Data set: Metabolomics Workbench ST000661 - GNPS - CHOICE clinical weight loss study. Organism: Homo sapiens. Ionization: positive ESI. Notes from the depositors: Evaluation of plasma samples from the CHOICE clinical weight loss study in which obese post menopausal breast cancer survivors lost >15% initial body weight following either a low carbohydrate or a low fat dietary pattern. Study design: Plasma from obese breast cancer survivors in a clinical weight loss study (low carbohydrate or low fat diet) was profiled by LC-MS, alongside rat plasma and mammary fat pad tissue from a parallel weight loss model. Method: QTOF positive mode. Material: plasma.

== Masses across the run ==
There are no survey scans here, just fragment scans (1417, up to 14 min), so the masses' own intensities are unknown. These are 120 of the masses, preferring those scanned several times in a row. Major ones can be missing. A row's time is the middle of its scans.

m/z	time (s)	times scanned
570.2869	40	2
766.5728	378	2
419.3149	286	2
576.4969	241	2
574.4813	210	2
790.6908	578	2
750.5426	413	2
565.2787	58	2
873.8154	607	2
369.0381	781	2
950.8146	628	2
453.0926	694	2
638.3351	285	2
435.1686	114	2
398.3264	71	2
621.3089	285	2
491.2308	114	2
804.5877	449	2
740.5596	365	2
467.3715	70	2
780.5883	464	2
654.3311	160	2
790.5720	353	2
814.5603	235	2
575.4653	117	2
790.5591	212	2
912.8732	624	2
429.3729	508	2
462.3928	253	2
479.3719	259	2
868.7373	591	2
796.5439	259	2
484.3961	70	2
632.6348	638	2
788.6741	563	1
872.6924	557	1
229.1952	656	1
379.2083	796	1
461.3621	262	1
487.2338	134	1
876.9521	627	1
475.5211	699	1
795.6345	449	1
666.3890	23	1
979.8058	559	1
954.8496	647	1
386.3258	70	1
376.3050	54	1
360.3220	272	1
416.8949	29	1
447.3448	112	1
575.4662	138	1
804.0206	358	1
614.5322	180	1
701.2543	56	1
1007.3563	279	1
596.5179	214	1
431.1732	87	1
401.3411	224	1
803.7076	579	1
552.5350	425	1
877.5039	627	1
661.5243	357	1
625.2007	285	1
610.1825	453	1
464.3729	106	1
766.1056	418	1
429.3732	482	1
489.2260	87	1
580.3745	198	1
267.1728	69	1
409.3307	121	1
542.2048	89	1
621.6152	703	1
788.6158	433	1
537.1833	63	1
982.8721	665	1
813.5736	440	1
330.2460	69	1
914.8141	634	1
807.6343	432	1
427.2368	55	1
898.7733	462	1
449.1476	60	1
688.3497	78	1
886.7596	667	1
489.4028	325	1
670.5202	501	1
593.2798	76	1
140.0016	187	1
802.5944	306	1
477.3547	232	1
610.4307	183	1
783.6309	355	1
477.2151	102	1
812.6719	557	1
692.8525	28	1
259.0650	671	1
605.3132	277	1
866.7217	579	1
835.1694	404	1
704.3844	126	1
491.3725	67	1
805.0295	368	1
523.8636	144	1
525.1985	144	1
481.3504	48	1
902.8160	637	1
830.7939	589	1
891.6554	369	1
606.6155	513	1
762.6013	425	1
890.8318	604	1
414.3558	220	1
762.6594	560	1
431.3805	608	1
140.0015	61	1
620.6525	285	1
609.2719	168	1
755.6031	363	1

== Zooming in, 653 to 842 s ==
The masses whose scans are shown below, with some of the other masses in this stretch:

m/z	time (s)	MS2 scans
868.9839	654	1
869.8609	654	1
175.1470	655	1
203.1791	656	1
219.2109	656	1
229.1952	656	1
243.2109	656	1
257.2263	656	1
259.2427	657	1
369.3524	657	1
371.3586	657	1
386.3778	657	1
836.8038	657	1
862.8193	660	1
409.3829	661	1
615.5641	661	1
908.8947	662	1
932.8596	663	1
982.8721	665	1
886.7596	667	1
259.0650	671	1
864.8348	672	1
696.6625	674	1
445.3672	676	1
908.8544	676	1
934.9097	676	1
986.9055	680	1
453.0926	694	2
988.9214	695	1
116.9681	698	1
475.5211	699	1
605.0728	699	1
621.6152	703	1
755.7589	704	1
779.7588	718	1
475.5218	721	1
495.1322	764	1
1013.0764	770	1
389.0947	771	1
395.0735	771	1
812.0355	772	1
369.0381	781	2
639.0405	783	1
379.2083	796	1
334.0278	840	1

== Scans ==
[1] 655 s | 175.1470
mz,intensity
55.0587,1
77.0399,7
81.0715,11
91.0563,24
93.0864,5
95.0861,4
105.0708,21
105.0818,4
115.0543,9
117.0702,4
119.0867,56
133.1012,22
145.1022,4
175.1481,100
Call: Ion formula C13H19+; adduct and structure open. A better scan would help confirm this.

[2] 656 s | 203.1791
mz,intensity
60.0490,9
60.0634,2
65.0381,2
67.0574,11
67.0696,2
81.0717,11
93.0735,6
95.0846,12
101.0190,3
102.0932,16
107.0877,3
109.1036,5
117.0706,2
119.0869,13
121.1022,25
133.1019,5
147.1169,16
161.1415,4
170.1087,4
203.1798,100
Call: Ion formula C15H23+; adduct and structure open.

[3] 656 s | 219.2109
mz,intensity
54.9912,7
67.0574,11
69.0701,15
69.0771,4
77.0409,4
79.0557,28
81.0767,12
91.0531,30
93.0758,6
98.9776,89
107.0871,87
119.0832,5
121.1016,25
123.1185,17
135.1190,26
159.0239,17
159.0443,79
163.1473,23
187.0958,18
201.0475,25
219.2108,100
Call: Best ion formula, uncertain: C16H27+. A better scan would help confirm this. Some main peaks are unassigned, so the spectrum may be mixed.

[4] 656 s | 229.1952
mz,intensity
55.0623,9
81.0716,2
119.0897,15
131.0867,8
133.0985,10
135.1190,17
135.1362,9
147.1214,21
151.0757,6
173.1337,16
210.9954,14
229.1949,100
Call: Best ion formula, uncertain: C17H25+. A better scan would help confirm this.

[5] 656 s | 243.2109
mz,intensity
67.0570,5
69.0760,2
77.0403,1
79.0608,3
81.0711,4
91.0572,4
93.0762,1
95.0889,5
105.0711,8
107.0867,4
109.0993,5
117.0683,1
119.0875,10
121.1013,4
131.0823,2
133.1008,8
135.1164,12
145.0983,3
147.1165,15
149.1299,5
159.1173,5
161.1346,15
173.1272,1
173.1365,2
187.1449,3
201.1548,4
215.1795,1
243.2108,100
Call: Best ion formula, uncertain: C18H27+. A better scan would help confirm this.

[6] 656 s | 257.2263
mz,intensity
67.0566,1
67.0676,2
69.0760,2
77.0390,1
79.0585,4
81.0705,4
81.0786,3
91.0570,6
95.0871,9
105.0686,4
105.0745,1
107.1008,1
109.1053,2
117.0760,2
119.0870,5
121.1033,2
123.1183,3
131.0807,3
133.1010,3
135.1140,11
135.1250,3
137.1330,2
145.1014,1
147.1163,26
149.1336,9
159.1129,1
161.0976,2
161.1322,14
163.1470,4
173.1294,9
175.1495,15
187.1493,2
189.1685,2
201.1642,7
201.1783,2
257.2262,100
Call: Ion formula C19H29+; adduct and structure open. A better scan would help confirm this.

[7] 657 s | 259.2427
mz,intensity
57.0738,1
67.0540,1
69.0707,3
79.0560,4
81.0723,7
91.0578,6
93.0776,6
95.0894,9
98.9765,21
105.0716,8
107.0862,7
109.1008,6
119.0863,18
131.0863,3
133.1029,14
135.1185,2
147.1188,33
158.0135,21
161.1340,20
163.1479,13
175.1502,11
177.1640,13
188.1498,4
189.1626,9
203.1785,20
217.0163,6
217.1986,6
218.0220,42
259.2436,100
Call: Best ion formula, uncertain: C19H31+. A better scan would help confirm this.

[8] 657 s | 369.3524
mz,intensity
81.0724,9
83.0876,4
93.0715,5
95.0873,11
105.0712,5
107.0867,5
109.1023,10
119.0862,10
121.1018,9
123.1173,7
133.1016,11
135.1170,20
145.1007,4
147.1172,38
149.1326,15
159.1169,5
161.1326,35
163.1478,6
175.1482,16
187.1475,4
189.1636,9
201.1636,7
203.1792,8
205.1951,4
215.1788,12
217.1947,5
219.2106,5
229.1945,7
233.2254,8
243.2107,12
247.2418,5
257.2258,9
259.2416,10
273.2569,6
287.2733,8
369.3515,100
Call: Ion formula C27H45+; adduct and structure open. Class: Steroids and steroid derivatives.
Annotated peaks:
119.0862: C9H11+
121.1018: C9H13+
123.1173: C9H15+
133.1016: C10H13+
135.1170: C10H15+
145.1007: C11H13+
147.1172: C11H15+
149.1326: C11H17+
159.1169: C12H15+
161.1326: C12H17+
163.1478: C12H19+
175.1482: C13H19+ loss of C14H26
187.1475: C14H19+ loss of C13H26
189.1636: C14H21+ loss of C13H24
201.1636: C15H21+ loss of C12H24
203.1792: C15H23+ loss of C12H22
205.1951: C15H25+ loss of C12H20
215.1788: C16H23+ loss of C11H22
217.1947: C16H25+ loss of C11H20
219.2106: C16H27+ loss of C11H18
229.1945: C17H25+ loss of C10H20
233.2254: C17H29+ loss of C10H16
243.2107: C18H27+ loss of C9H18
247.2418: C18H31+ loss of C9H14
257.2258: C19H29+ loss of C8H16
259.2416: C19H31+ loss of C8H14
273.2569: C20H33+ loss of C7H12
287.2733: C21H35+ loss of C6H10
369.3515: C27H45+ precursor

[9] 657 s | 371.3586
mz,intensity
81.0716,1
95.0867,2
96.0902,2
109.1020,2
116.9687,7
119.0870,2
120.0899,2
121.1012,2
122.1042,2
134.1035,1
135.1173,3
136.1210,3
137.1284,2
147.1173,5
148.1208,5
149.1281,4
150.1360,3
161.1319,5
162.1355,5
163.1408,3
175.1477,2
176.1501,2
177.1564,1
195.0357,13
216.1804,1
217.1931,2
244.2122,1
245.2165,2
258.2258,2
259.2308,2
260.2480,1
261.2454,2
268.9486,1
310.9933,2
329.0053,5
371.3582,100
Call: Low-mass fragments fit 161.1319 C12H17+, 149.1281 C6H17N2O2+, 147.1173 C11H15+, 135.1173 C10H15+, 121.1012 C9H13+, 109.1020 C8H13+.

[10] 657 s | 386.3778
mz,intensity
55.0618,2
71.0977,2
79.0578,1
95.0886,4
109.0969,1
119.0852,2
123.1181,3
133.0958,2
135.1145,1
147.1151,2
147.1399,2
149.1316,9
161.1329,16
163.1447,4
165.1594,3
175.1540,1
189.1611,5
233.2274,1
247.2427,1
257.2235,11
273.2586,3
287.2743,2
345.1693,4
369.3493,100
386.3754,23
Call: Best ion formula, uncertain: C27H48N+. Another ion of the same compound would help confirm this.

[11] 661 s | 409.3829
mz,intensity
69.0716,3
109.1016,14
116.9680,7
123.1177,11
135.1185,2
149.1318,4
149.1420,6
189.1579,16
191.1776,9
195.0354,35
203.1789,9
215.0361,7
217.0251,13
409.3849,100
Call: Ion formula C30H49+; adduct and structure open. A better scan would help confirm this.

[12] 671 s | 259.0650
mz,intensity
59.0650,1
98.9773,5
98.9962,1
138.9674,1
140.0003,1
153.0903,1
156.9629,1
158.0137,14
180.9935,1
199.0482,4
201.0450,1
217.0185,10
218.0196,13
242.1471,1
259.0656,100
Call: Likely iron adduct ion: FeC13H17NO+.

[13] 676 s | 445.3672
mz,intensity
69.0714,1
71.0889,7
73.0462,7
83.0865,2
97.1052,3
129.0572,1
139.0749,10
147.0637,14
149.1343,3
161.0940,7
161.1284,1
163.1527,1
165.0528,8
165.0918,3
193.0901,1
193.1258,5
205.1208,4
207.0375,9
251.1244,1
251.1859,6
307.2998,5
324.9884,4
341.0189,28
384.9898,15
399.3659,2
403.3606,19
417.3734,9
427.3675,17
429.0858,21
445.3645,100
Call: Precursor loses CO to 417.3734. Low-mass fragments fit 165.0918 C10H13O2+.

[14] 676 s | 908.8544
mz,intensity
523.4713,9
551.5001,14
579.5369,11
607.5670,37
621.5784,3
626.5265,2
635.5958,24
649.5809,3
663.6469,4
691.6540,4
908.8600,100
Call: Best ion formula, uncertain: C57H112NO6+.

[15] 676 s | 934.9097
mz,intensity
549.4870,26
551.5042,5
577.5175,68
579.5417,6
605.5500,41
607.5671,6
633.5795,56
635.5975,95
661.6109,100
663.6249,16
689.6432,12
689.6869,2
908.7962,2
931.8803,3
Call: Best ion formula, uncertain: C60H120NO5+.

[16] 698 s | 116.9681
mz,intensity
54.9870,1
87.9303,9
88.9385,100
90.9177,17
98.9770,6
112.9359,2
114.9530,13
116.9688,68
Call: Reads as inorganic or metal-containing ion.

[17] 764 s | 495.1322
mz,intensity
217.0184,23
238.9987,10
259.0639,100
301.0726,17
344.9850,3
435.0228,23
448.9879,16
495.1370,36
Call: Formula candidates: C23H27O10S+, score 0.47.

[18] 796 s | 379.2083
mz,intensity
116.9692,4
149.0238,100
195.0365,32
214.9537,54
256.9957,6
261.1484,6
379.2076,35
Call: Best ion formula, uncertain: C21H31O6+. Class: Benzene and substituted derivatives.
Annotated peaks:
149.0238: C8H5O3+
261.1484: C16H21O3+ loss of C5H10O3
379.2076: C21H31O6+ precursor

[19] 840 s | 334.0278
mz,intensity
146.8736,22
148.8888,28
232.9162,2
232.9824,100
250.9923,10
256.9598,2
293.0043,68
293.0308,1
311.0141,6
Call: Reads as inorganic or metal-containing ion.

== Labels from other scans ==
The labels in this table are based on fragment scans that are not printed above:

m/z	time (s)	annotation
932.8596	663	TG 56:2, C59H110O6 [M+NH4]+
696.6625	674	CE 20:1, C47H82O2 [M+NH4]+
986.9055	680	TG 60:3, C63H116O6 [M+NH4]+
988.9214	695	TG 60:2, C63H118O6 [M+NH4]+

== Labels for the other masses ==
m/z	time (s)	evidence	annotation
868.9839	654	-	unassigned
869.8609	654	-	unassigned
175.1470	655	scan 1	probably C13H19+
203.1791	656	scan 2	probably C15H23+
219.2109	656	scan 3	tentatively C16H27+ (the spectrum may be mixed)
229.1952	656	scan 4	tentatively C17H25+
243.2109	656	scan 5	tentatively C18H27+
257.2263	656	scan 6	probably C19H29+
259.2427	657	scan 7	tentatively C19H31+
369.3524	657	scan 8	C27H45+
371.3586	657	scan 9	unassigned
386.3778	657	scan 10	tentatively C27H48N+
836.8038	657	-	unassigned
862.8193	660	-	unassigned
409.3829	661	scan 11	probably C30H49+
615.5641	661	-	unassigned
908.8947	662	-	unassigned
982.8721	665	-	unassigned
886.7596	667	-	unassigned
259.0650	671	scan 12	probably an iron adduct ion
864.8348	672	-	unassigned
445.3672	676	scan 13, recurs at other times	unassigned (perhaps background, or a peak's tail)
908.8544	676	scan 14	perhaps an isotope peak of C57H112NO6+
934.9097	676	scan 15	tentatively C60H120NO5+
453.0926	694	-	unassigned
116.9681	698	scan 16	probably an inorganic or metal-containing ion
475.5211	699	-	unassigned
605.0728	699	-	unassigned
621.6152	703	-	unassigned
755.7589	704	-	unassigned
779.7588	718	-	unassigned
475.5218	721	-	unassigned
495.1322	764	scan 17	unassigned
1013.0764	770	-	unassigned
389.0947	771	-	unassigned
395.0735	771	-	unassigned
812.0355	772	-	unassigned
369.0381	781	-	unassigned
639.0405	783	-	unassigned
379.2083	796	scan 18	tentatively C21H31O6+
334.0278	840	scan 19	probably an inorganic or metal-containing ion